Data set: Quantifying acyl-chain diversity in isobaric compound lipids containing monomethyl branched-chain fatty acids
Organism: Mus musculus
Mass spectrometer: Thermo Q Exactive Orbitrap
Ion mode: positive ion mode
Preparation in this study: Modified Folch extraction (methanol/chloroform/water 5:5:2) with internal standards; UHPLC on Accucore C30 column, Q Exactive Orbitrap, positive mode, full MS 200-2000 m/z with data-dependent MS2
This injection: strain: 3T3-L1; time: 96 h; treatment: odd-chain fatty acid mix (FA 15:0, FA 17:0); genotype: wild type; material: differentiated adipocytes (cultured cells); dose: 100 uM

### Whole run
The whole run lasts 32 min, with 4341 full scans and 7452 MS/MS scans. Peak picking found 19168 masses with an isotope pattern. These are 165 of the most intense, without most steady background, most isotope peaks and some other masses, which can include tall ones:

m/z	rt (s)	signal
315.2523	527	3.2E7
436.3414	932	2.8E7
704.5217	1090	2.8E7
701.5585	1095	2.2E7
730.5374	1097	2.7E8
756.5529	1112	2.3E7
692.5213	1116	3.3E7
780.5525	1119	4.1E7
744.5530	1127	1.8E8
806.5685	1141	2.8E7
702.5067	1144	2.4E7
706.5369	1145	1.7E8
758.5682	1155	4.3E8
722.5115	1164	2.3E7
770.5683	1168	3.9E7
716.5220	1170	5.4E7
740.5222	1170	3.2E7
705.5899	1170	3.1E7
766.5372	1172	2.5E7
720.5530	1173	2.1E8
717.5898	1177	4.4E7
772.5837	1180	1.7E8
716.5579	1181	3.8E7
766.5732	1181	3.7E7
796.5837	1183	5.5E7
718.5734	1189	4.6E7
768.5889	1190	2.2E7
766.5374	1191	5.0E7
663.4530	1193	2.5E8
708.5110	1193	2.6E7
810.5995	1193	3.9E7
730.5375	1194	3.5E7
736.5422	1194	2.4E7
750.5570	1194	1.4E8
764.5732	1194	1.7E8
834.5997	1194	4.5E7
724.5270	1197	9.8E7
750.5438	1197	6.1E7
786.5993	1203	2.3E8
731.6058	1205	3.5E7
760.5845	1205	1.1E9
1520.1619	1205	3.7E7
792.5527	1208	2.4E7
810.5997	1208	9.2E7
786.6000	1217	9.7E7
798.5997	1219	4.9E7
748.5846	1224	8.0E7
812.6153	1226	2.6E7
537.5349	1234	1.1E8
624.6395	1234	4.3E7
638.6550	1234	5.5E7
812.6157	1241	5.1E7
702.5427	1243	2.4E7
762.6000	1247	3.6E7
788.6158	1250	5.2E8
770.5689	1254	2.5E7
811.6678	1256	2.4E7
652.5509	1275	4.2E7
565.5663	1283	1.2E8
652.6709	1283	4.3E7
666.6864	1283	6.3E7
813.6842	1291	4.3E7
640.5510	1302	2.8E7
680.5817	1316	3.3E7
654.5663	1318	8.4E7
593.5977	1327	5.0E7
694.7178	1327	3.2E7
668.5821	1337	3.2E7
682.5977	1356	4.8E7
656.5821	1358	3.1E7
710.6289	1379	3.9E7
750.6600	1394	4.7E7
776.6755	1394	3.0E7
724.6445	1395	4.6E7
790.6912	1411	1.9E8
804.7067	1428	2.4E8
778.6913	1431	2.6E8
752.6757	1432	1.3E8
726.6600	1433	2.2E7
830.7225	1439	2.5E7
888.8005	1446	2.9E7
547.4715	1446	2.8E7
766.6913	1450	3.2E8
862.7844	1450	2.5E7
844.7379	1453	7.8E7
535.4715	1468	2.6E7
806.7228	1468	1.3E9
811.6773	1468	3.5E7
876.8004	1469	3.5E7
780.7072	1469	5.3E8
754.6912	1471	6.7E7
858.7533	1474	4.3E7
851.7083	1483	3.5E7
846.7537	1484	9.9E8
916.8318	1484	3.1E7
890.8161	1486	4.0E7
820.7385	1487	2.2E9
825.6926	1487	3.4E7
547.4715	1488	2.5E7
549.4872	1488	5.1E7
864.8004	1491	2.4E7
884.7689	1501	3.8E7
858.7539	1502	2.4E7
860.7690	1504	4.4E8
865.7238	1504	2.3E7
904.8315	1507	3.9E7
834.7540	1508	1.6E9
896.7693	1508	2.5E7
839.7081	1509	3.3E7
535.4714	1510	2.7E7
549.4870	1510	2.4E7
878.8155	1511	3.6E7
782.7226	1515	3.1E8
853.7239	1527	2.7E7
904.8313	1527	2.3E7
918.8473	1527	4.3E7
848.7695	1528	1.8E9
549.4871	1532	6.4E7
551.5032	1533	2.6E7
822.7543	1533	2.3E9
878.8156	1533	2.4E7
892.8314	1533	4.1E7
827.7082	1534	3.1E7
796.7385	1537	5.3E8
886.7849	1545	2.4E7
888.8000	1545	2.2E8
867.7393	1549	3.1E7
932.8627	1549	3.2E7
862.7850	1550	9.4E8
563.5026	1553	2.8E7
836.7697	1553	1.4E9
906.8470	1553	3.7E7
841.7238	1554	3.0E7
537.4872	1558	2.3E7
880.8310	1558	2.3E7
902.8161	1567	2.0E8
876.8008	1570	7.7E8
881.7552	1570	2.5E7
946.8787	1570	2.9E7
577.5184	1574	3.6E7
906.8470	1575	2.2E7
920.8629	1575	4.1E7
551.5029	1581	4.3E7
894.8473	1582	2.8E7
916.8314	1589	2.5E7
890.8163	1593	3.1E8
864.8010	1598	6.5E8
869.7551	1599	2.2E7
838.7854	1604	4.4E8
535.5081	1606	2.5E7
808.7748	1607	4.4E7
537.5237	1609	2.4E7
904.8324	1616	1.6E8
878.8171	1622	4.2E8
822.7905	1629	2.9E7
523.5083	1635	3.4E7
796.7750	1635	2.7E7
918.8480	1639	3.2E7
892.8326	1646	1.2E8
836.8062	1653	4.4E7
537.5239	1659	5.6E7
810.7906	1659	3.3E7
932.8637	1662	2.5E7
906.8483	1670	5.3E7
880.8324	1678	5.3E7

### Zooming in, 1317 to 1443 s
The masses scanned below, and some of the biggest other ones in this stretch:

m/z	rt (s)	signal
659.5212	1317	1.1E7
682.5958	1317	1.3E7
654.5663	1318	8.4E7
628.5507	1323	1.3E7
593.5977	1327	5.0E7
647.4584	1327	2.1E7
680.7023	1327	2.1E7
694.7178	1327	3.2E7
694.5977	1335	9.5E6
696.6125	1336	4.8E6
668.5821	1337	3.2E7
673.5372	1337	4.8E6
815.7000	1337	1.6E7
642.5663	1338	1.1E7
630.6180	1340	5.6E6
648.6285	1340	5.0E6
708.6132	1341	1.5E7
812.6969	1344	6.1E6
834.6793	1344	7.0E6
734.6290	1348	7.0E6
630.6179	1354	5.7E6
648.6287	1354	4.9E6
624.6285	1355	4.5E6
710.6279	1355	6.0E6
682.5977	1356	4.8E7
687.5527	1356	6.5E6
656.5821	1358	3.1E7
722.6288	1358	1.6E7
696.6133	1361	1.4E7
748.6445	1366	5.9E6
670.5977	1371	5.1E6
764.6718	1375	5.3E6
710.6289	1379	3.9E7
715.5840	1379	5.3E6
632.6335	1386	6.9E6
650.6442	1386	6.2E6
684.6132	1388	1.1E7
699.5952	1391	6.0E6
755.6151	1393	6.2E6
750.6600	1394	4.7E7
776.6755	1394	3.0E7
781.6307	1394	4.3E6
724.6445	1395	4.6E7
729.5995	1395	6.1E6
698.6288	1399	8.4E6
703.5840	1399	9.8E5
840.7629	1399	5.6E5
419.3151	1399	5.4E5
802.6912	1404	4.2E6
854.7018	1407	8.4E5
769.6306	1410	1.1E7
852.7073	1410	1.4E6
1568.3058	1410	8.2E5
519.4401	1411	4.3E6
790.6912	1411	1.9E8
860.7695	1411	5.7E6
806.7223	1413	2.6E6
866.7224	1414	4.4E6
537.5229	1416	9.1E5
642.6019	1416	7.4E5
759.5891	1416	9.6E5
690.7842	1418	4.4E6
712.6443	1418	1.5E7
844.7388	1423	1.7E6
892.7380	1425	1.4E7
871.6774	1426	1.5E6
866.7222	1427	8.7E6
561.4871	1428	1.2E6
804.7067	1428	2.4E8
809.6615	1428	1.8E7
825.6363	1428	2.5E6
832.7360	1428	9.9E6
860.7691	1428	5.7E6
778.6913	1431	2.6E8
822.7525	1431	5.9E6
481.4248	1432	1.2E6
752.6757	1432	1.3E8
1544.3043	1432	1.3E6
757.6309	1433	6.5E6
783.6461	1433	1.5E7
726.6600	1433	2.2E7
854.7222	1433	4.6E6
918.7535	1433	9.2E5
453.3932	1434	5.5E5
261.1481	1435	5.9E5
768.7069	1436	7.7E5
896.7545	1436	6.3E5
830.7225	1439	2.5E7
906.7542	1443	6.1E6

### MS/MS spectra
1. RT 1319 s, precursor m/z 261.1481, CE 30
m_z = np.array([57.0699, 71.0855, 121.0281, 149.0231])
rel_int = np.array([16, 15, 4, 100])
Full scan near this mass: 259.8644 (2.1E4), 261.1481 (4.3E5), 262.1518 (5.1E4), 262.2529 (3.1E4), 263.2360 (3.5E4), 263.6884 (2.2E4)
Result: Composition C16H21O3+; not identified further.
Peaks: 57.0699 = C4H9+; 71.0855 = C5H11+; 121.0281 = C7H5O2+; 149.0231 = C8H5O3+

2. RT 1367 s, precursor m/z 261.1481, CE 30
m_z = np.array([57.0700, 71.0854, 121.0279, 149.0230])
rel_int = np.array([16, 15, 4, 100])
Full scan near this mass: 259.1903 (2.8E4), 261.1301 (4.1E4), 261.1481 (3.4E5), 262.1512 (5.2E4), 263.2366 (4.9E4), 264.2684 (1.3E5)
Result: Composition C16H21O3+; not identified further. Likely class: Benzene and substituted derivatives.
Peaks: 57.0700 = C4H9+; 71.0854 = C5H11+; 121.0279 = C7H5O2+; 149.0230 = C8H5O3+

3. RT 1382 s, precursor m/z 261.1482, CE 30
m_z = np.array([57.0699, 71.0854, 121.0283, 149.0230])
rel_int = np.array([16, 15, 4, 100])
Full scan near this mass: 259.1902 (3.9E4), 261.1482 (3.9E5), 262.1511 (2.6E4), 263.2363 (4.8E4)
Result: Composition C16H21O3+; not identified further.
Peaks: 57.0699 = C4H9+; 71.0854 = C5H11+; 149.0230 = C8H5O3+

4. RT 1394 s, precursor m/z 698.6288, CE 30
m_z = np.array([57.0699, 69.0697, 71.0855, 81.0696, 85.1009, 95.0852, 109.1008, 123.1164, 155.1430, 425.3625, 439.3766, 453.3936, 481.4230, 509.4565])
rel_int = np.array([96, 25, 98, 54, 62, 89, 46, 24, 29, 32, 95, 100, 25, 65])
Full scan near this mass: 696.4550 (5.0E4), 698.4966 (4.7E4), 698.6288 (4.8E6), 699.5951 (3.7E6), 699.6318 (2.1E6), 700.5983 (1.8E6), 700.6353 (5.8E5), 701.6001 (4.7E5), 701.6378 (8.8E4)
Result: [M+NH4]+ of TG 39:0, C42H80O6 (rule-based lipid annotation). Only the total of carbons and double bonds is known.
Peaks: 57.0699 = C4H9+; 69.0697 = C5H9+; 71.0855 = C5H11+; 81.0696 = C6H9+; 85.1009 = C6H13+; 95.0852 = C7H11+; 109.1008 = C8H13+; 123.1164 = C9H15+; 155.1430 = C10H19O+; 425.3625 = C26H49O4+; 439.3766 = C27H51O4+; 453.3936 = C28H53O4+; 481.4230 = C30H57O4+; 509.4565 = C32H61O4+

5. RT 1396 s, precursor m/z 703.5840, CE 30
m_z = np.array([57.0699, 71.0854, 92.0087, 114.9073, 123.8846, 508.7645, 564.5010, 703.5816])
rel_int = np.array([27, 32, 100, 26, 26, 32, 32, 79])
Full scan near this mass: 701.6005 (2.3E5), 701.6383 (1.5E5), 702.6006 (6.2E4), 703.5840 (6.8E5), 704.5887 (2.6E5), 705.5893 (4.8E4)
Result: Elutes with scan 4, and the two masses fit one molecule, C42H80O6, as [M+NH4]+ there and [M+Na]+ here. So this ion is probably C42H80NaO6+.

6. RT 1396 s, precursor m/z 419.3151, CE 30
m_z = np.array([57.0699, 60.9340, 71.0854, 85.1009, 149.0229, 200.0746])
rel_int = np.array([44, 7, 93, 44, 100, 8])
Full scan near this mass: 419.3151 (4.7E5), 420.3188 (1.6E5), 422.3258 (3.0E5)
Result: Composition C26H43O4+; not identified further.
Peaks: 57.0699 = C4H9+; 71.0854 = C5H11+; 85.1009 = C6H13+; 149.0229 = C8H5O3+

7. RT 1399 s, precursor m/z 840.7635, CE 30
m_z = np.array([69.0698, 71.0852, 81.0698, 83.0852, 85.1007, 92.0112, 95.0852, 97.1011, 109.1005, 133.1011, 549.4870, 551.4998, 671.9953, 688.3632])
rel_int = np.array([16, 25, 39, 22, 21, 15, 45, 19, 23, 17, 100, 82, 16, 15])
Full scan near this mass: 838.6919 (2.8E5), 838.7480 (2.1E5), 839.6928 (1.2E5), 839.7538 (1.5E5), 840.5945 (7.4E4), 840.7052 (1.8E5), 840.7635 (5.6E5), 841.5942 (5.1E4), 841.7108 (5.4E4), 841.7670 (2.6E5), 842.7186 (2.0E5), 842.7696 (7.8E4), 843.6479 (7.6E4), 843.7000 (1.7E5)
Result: Composition C51H102NO7+; not identified further.
Peaks: 69.0698 = C5H9+; 71.0852 = C5H11+; 81.0698 = C6H9+; 83.0852 = C6H11+; 85.1007 = C6H13+; 95.0852 = C7H11+; 97.1011 = C7H13+; 109.1005 = C8H13+; 133.1011 = C10H13+

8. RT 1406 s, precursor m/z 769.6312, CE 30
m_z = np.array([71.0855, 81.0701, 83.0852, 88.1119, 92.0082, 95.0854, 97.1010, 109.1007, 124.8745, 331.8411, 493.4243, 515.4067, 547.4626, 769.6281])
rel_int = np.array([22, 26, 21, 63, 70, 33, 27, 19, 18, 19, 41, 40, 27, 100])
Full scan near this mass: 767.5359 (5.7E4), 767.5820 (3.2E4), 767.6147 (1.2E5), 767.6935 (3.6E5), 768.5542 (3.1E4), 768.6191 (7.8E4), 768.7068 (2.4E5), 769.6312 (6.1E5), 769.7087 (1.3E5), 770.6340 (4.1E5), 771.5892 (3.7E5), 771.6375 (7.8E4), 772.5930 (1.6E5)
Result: Composition C47H86NaO6+; not identified further. This scan alone may not settle the call.
Peaks: 71.0855 = C5H11+; 81.0701 = C6H9+; 83.0852 = C6H11+; 95.0854 = C7H11+; 97.1010 = C7H13+; 109.1007 = C8H13+; 493.4243 = C31H57O4+; 769.6281 = precursor

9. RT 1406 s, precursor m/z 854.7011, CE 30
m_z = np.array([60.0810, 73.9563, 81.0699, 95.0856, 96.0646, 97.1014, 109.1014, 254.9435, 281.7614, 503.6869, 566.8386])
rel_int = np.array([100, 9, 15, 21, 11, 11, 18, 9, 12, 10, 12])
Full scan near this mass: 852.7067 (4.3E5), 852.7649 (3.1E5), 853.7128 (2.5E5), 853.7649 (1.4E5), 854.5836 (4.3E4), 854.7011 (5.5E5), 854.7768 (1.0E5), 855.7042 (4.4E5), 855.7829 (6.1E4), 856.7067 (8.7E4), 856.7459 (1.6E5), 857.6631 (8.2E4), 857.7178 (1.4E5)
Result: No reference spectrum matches. Formula: undetermined. By mass alone: 109.1014 C8H13+, 97.1014 C7H13+, 95.0856 C7H11+, 81.0699 C6H9+, 60.0810 C3H10N+.

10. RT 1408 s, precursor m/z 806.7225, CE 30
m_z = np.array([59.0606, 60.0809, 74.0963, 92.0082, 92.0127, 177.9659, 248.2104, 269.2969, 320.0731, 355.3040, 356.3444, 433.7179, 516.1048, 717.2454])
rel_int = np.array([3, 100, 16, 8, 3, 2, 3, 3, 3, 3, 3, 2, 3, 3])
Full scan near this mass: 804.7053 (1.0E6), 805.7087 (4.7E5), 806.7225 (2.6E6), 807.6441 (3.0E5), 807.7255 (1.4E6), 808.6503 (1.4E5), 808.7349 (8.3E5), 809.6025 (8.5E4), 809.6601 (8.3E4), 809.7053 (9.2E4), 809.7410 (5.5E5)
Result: Ion formula probably C50H96NO6+. This scan alone may not settle the call.

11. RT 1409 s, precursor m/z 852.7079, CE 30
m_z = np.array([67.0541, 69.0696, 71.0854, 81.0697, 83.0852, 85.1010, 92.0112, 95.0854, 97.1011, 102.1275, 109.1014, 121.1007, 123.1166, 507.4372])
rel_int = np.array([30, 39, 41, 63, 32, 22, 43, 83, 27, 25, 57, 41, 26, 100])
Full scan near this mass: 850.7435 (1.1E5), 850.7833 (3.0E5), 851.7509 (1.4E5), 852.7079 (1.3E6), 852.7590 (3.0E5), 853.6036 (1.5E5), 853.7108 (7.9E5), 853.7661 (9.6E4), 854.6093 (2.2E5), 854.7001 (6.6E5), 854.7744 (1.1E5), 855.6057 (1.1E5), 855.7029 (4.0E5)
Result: Composition C54H94NO6+; not identified further. Likely class: Glycerolipids.
Peaks: 67.0541 = C5H7+; 69.0696 = C5H9+; 71.0854 = C5H11+; 81.0697 = C6H9+; 83.0852 = C6H11+; 85.1010 = C6H13+; 95.0854 = C7H11+; 97.1011 = C7H13+; 109.1014 = C8H13+; 121.1007 = C9H13+; 123.1166 = C9H15+

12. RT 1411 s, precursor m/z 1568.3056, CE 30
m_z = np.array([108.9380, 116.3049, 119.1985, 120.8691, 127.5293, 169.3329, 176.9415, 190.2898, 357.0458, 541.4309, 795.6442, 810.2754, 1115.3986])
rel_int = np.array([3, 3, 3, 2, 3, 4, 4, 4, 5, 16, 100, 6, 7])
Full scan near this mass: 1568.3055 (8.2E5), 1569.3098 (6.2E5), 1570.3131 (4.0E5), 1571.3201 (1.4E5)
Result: Composition C98H176NaO12+; not identified further. This ion alone may not settle the call. Some main peaks are unassigned, so the spectrum may be mixed.

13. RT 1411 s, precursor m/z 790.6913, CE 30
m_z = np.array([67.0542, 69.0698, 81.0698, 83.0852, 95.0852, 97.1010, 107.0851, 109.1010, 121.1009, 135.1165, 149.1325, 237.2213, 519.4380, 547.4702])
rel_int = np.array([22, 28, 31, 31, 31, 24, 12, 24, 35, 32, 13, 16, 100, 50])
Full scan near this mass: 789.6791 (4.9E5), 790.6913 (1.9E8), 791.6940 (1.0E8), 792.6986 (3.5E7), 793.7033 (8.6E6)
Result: [M+NH4]+ of TG 46:3, C49H88O6 (rule-based lipid annotation).
Peaks: 67.0542 = C5H7+; 69.0698 = C5H9+; 81.0698 = C6H9+; 83.0852 = C6H11+; 95.0852 = C7H11+; 97.1010 = C7H13+; 107.0851 = C8H11+; 109.1010 = C8H13+; 121.1009 = C9H13+; 135.1165 = C10H15+; 149.1325 = C11H17+; 237.2213 = C16H29O+; 519.4380 = C33H59O4+; 547.4702 = C35H63O4+

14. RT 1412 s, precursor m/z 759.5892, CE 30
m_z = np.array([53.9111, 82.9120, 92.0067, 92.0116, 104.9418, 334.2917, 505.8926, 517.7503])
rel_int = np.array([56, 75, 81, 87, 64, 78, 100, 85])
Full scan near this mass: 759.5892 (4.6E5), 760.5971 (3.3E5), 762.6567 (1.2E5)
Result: Ion formula probably C45H84KO6+. This ion alone may not settle the call. Some main peaks are unassigned, so the spectrum may be mixed.

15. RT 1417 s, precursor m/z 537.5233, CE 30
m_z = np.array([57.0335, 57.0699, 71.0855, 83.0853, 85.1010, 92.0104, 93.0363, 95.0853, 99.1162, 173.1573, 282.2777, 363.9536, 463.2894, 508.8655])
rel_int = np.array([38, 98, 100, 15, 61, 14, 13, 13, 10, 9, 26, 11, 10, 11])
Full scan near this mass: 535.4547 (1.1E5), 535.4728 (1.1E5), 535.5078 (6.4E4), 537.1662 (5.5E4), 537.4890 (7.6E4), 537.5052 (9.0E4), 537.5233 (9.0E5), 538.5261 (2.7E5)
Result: Ion formula probably C35H69O3+.
Peaks: 57.0335 = C3H5O+; 57.0699 = C4H9+; 71.0855 = C5H11+; 83.0853 = C6H11+; 85.1010 = C6H13+; 95.0853 = C7H11+; 99.1162 = C7H15+

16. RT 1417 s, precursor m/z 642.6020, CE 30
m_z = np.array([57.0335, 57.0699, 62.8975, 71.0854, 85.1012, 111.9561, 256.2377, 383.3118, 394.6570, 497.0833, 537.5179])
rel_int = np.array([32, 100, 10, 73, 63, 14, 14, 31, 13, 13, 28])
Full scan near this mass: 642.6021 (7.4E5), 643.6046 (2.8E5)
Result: Likely formula C39H76O5 ([M+NH4]+, ion C39H80NO5+).
Peaks: 57.0335 = C3H5O+; 57.0699 = C4H9+; 71.0854 = C5H11+; 85.1012 = C6H13+

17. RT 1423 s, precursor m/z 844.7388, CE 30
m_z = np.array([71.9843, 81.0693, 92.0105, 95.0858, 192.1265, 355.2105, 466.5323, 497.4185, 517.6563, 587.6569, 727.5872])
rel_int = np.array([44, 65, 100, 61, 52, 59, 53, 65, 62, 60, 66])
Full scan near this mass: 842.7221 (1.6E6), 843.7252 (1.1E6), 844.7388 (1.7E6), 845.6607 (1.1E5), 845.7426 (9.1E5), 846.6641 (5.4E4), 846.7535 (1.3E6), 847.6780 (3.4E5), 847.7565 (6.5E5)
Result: Ion formula probably C53H98NO6+.
Peaks: 81.0693 = C6H9+; 95.0858 = C7H11+; 355.2105 = C19H31O6+; 466.5323 = C32H68N+; 497.4185 = C30H57O5+

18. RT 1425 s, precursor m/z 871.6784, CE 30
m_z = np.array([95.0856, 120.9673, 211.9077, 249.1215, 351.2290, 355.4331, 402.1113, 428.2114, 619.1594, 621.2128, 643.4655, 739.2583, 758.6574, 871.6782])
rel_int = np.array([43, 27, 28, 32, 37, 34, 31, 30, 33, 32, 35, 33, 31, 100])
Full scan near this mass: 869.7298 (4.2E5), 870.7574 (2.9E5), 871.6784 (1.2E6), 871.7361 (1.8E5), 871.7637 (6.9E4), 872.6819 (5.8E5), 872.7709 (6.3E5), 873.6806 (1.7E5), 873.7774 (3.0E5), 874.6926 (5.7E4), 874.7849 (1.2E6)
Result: Composition C55H92NaO6+; not identified further. This ion alone may not settle the call.

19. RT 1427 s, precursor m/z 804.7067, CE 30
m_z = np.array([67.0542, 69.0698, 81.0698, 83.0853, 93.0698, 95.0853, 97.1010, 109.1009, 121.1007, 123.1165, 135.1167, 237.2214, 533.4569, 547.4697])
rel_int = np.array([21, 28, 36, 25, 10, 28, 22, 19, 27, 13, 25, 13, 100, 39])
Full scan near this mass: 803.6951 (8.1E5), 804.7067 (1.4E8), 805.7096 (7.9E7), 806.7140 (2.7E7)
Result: triacylglycerol; TG 47:3; C50H90O6; [M+NH4]+.
Peaks: 67.0542 = C5H7+; 69.0698 = C5H9+; 81.0698 = C6H9+; 83.0853 = C6H11+; 93.0698 = C7H9+; 95.0853 = C7H11+; 97.1010 = C7H13+; 109.1009 = C8H13+; 121.1007 = C9H13+; 123.1165 = C9H15+; 135.1167 = C10H15+; 237.2214 = C16H29O+; 533.4569 = C34H61O4+; 547.4697 = C35H63O4+

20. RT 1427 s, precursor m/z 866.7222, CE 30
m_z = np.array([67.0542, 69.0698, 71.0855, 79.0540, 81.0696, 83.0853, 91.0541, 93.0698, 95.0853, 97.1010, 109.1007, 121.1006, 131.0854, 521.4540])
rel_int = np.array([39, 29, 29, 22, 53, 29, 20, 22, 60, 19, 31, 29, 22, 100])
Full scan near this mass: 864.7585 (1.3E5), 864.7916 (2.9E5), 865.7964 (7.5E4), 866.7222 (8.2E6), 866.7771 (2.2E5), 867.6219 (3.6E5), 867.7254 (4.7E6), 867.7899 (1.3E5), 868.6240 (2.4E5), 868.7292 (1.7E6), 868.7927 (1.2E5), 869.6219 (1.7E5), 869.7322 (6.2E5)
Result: Tentative: TG 52:7 (C55H92O6, [M+NH4]+).
Peaks: 91.0541 = C7H7+; 93.0698 = C7H9+; 95.0853 = C7H11+; 97.1010 = C7H13+; 109.1007 = C8H13+; 121.1006 = C9H13+; 131.0854 = C10H11+; 521.4540 = C33H61O4+

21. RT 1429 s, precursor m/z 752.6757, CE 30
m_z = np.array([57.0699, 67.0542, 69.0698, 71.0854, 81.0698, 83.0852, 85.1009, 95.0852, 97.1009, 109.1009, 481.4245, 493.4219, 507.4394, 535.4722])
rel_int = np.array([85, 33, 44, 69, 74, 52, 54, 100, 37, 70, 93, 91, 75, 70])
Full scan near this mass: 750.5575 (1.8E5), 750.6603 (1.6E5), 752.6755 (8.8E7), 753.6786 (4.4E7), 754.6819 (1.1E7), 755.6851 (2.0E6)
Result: Level 3: TG 43:1 | C46H86O6 | [M+NH4]+.
Peaks: 57.0699 = C4H9+; 67.0542 = C5H7+; 69.0698 = C5H9+; 71.0854 = C5H11+; 81.0698 = C6H9+; 83.0852 = C6H11+; 85.1009 = C6H13+; 95.0852 = C7H11+; 97.1009 = C7H13+; 109.1009 = C8H13+; 481.4245 = C30H57O4+; 507.4394 = C32H59O4+; 535.4722 = C34H63O4+

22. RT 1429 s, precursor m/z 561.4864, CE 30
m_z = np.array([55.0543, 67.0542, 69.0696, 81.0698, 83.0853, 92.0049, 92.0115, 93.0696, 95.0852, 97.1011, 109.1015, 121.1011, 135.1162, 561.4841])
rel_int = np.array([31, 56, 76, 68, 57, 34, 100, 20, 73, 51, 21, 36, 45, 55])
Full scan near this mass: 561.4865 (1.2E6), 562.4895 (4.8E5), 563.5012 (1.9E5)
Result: Composition C36H65O4+; not identified further.
Peaks: 55.0543 = C4H7+; 67.0542 = C5H7+; 69.0696 = C5H9+; 81.0698 = C6H9+; 83.0853 = C6H11+; 93.0696 = C7H9+; 95.0852 = C7H11+; 97.1011 = C7H13+; 109.1015 = C8H13+; 121.1011 = C9H13+; 135.1162 = C10H15+; 561.4841 = precursor

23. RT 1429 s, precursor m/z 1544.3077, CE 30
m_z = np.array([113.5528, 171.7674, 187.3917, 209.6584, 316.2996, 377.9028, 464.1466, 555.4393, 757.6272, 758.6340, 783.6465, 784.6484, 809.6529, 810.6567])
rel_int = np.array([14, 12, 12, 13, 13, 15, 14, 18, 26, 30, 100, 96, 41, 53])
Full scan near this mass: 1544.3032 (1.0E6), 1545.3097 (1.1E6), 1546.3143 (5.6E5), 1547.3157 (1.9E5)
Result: Ion formula probably C96H176NaO12+. This ion alone may not settle the call. Some main peaks are unassigned, so the spectrum may be mixed.

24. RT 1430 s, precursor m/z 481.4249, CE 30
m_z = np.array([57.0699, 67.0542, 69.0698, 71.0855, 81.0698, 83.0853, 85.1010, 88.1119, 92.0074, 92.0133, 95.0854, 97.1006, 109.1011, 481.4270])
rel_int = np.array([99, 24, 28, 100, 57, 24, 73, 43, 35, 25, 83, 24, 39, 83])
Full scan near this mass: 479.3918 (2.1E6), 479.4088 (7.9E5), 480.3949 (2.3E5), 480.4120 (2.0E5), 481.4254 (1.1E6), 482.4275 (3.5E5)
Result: Appears at about the same time as scan 21, whose fragments include this mass, so it may be a piece formed before the scan. Without that clue: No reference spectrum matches. Formula: undetermined. By mass alone: 109.1011 C8H13+, 97.1006 C7H13+, 95.0854 C7H11+, 88.1119 C5H14N+, 85.1010 C6H13+, 83.0853 C6H11+, 81.0698 C6H9+, 71.0855 C5H11+, 69.0698 C5H9+, 67.0542 C5H7+, 57.0699 C4H9+.

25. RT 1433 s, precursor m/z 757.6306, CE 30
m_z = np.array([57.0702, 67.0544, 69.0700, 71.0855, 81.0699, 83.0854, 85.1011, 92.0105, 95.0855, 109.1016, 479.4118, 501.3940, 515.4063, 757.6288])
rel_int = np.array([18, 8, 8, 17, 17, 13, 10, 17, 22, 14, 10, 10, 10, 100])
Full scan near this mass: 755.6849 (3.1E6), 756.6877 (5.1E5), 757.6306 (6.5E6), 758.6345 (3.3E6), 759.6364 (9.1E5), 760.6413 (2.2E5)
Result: Appears at about the same time as scan 21, and the two masses fit one molecule, C46H86O6, as [M+NH4]+ there and [M+Na]+ here. So this ion is probably C46H86NaO6+.
Peaks: 57.0702 = C4H9+; 67.0544 = C5H7+; 69.0700 = C5H9+; 71.0855 = C5H11+; 81.0699 = C6H9+; 83.0854 = C6H11+; 85.1011 = C6H13+; 95.0855 = C7H11+; 109.1016 = C8H13+; 515.4063 = C31H56NaO4+; 757.6288 = precursor

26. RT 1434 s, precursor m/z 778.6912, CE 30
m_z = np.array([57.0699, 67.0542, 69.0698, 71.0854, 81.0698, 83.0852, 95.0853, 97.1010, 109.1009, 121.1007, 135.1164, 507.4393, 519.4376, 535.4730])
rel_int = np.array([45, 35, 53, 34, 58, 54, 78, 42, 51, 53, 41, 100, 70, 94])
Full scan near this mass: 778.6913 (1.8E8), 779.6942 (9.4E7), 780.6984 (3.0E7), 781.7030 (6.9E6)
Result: [M+NH4]+ of TG 45:2, C48H88O6 (rule-based lipid annotation).
Peaks: 57.0699 = C4H9+; 67.0542 = C5H7+; 69.0698 = C5H9+; 71.0854 = C5H11+; 81.0698 = C6H9+; 83.0852 = C6H11+; 95.0853 = C7H11+; 97.1010 = C7H13+; 109.1009 = C8H13+; 121.1007 = C9H13+; 135.1164 = C10H15+; 507.4393 = C32H59O4+

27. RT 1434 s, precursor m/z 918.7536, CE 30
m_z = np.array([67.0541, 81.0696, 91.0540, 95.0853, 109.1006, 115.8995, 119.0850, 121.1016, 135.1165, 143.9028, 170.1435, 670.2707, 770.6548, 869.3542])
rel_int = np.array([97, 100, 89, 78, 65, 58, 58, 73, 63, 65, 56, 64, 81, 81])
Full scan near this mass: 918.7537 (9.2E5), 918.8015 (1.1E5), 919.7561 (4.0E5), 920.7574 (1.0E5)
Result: Ion formula probably C59H100NO6+.
Peaks: 67.0541 = C5H7+; 81.0696 = C6H9+; 91.0540 = C7H7+; 95.0853 = C7H11+; 109.1006 = C8H13+; 119.0850 = C9H11+; 121.1016 = C9H13+; 135.1165 = C10H15+; 770.6548 = C53H86O3+•

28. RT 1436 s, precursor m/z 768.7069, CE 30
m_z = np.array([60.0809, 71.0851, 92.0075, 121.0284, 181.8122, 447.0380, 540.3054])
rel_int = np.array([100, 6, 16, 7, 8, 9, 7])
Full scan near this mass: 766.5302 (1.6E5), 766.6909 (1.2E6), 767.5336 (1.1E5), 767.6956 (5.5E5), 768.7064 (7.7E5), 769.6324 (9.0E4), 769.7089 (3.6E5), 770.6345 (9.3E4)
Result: Ion formula probably C47H94NO6+.
Peaks: 71.0851 = C5H11+; 121.0284 = C7H5O2+

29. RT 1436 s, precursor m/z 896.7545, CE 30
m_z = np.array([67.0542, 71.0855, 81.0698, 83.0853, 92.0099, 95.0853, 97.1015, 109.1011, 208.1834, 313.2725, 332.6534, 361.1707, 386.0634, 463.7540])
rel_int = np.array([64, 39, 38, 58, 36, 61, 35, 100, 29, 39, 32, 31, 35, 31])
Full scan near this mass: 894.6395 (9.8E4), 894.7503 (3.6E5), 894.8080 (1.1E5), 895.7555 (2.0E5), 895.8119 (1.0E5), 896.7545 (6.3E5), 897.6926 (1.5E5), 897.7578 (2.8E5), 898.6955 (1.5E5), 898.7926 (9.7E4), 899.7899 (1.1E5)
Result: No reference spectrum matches. Formula: undetermined. By mass alone: 109.1011 C8H13+, 97.1015 C7H13+, 95.0853 C7H11+, 83.0853 C6H11+, 81.0698 C6H9+, 71.0855 C5H11+, 67.0542 C5H7+.

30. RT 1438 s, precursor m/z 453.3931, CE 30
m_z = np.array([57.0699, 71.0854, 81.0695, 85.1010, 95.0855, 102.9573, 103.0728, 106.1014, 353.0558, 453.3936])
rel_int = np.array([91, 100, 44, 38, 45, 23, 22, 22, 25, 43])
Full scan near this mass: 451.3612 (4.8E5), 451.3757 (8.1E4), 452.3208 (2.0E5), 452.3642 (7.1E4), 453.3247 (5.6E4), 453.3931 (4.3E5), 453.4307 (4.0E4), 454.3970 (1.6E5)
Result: Ion formula probably C28H53O4+. Possibly formed in the source.
Peaks: 57.0699 = C4H9+; 71.0854 = C5H11+; 81.0695 = C6H9+; 85.1010 = C6H13+; 95.0855 = C7H11+; 453.3936 = precursor

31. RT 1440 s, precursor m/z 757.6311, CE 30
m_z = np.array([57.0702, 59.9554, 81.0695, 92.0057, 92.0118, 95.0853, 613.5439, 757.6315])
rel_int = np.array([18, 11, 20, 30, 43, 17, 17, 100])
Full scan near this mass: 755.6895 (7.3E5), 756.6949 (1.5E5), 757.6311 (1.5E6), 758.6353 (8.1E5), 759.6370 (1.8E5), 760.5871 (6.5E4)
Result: Elutes with scan 21, and the two masses fit one molecule, C46H86O6, as [M+NH4]+ there and [M+Na]+ here. The ion is then C46H86NaO6+.

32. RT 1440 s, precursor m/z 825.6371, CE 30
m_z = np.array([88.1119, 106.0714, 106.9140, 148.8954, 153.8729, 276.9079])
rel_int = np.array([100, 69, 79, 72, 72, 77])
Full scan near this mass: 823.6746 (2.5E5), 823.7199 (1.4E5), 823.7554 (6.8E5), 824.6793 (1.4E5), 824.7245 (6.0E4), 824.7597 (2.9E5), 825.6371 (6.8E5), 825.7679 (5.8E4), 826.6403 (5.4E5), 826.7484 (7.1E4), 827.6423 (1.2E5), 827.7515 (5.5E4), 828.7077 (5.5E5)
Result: This mass peaks at the same time as that of scan 19, and the two masses fit one molecule, C50H90O6, as [M+NH4]+ there and [M+K]+ here. That would make the ion C50H90KO6+.

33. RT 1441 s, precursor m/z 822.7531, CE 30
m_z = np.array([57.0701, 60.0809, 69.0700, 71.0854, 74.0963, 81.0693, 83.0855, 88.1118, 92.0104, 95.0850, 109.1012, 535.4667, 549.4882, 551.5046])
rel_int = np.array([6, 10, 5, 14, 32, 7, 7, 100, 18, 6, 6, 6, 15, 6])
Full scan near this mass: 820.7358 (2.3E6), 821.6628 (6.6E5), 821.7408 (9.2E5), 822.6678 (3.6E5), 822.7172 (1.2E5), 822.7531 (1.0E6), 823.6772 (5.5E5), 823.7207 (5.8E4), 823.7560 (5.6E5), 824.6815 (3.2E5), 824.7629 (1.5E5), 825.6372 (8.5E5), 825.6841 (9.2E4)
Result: Ion formula probably C51H100NO6+.
Peaks: 57.0701 = C4H9+; 69.0700 = C5H9+; 71.0854 = C5H11+; 81.0693 = C6H9+; 83.0855 = C6H11+; 95.0850 = C7H11+; 109.1012 = C8H13+; 549.4882 = C35H65O4+

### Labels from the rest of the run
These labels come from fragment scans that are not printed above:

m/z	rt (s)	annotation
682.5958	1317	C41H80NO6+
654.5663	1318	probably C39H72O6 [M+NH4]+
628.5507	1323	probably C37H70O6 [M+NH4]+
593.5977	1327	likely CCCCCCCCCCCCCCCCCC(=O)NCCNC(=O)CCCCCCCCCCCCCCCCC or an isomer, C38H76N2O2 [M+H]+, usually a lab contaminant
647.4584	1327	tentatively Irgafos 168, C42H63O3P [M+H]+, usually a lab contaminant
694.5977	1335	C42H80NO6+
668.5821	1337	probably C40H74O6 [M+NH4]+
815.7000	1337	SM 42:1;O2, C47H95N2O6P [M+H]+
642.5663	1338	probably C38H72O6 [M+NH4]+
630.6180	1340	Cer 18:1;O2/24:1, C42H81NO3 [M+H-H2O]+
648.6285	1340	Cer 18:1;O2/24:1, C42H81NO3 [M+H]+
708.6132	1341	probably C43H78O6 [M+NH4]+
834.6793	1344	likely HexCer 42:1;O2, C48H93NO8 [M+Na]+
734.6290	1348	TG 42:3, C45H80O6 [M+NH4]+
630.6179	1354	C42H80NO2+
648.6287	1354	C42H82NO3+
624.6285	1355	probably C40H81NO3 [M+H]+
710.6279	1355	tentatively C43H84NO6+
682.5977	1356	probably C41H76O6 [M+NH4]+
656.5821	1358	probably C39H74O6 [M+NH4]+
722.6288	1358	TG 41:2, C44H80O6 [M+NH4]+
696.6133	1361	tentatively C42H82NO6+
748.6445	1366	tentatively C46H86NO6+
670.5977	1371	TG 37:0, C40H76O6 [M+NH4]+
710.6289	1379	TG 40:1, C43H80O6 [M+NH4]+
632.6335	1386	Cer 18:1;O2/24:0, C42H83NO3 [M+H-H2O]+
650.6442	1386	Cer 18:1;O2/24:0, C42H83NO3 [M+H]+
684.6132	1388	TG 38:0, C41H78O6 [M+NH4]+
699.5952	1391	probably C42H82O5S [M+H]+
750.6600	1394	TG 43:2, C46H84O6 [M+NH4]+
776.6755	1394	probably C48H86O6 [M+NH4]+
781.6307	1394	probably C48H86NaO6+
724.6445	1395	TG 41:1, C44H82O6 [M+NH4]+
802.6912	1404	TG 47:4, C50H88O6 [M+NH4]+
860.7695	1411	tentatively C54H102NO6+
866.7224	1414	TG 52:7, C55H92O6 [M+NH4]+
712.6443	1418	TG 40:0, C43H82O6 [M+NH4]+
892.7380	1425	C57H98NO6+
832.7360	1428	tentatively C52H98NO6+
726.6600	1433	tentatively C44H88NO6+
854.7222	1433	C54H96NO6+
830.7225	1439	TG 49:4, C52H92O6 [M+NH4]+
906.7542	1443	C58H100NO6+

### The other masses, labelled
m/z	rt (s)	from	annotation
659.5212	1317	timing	probably [M+Na]+ of the molecule that gives 654.5663 (C39H72O6)
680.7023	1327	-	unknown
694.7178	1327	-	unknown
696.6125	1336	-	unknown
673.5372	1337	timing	probably [M+Na]+ of the molecule that gives 668.5821 (C40H74O6)
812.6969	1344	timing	probably [M+H]+ of the molecule that gives 834.6793 (likely HexCer 42:1;O2)
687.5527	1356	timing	probably [M+Na]+ of the molecule that gives 682.5977 (C41H76O6)
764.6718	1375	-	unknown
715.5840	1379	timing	probably [M+Na]+ of the molecule that gives 710.6289 (TG 40:1)
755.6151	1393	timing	probably [M+Na]+ of the molecule that gives 750.6600 (TG 43:2)
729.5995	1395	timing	probably [M+Na]+ of the molecule that gives 724.6445 (TG 41:1)
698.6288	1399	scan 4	TG 39:0, C42H80O6 [M+NH4]+
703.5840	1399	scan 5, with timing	probably [M+Na]+ of the molecule that gives 698.6288 (TG 39:0)
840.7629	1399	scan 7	C51H102NO7+
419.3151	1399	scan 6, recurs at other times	C26H43O4+ (perhaps background, or a peak's tail)
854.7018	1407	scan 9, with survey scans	probably an isotope peak of 852.7073
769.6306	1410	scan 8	probably C47H86NaO6+
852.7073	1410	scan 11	C54H94NO6+
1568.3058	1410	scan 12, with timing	probably [2M+Na]+ of the molecule that gives 790.6912 (TG 46:3)
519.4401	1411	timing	probably an in-source fragment of the molecule that gives 790.6912 (TG 46:3)
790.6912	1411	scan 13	TG 46:3, C49H88O6 [M+NH4]+
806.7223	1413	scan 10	tentatively C50H96NO6+
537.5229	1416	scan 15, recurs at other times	tentatively C35H69O3+ (perhaps background, or a peak's tail)
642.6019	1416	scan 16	probably C39H76O5 [M+NH4]+
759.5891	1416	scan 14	tentatively C45H84KO6+ (the spectrum may be mixed)
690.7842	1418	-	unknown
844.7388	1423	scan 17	tentatively C53H98NO6+
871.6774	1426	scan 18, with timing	probably [M+Na]+ of the molecule that gives 866.7222 (tentatively TG 52:7 or an isomer)
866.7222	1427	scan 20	tentatively TG 52:7 or an isomer, C55H92O6 [M+NH4]+
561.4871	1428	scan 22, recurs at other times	C36H65O4+ (perhaps background, or a peak's tail)
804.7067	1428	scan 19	TG 47:3, C50H90O6 [M+NH4]+
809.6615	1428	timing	probably [M+Na]+ of the molecule that gives 804.7067 (TG 47:3)
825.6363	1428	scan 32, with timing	probably [M+K]+ of the molecule that gives 804.7067 (TG 47:3)
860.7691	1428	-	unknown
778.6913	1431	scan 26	TG 45:2, C48H88O6 [M+NH4]+
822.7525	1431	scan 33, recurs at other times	tentatively C51H100NO6+ (perhaps background, or a peak's tail)
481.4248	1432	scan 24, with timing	probably an in-source fragment of the molecule that gives 752.6757 (TG 43:1)
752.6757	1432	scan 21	TG 43:1, C46H86O6 [M+NH4]+
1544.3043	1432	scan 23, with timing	probably [2M+Na]+ of the molecule that gives 778.6913 (TG 45:2)
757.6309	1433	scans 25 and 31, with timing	probably [M+Na]+ of the molecule that gives 752.6757 (TG 43:1)
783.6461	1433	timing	probably [M+Na]+ of the molecule that gives 778.6913 (TG 45:2)
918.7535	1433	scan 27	tentatively C59H100NO6+
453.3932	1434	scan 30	tentatively C28H53O4+
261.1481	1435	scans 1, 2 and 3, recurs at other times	C16H21O3+ (perhaps background, or a peak's tail)
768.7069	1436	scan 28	tentatively C47H94NO6+
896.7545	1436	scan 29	unknown

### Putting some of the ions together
- At 1318 s, 2 masses probably come from one molecule, C39H72O6: 654.5663 [M+NH4]+ and 659.5212 [M+Na]+.
- At 1337 s, 2 masses probably come from one molecule, C40H74O6: 668.5821 [M+NH4]+ and 673.5372 [M+Na]+.
- At 1344 s, 2 masses probably come from one molecule, likely HexCer 42:1;O2 (C48H93NO8): 834.6793 [M+Na]+ and 812.6969 [M+H]+.
- At 1356 s, 2 masses probably come from one molecule, C41H76O6: 682.5977 [M+NH4]+ and 687.5527 [M+Na]+.
- At 1379 s, 2 masses probably come from one molecule, TG 40:1 (C43H80O6): 710.6289 [M+NH4]+ and 715.5840 [M+Na]+.
- At 1394 s, 2 masses probably come from one molecule, TG 43:2 (C46H84O6): 750.6600 [M+NH4]+ and 755.6151 [M+Na]+.
- At 1395 s, 2 masses probably come from one molecule, TG 41:1 (C44H82O6): 724.6445 [M+NH4]+ and 729.5995 [M+Na]+.
- At 1399 s, 2 masses probably come from one molecule, TG 39:0 (C42H80O6): 698.6288 [M+NH4]+ and 703.5840 [M+Na]+.
- At 1411 s, 3 masses probably come from one molecule, TG 46:3 (C49H88O6): 790.6912 [M+NH4]+, 1568.3058 [2M+Na]+ and 519.4401 fragment.
- At 1427 s, 2 masses probably come from one molecule, tentatively TG 52:7 or an isomer (C55H92O6): 866.7222 [M+NH4]+ and 871.6774 [M+Na]+.
- At 1428 s, 3 masses probably come from one molecule, TG 47:3 (C50H90O6): 804.7067 [M+NH4]+, 809.6615 [M+Na]+ and 825.6363 [M+K]+.
- At 1431 s, 3 masses probably come from one molecule, TG 45:2 (C48H88O6): 778.6913 [M+NH4]+, 783.6461 [M+Na]+ and 1544.3043 [2M+Na]+.
- At 1432 s, 3 masses probably come from one molecule, TG 43:1 (C46H86O6): 752.6757 [M+NH4]+, 757.6309 [M+Na]+ and 481.4248 fragment.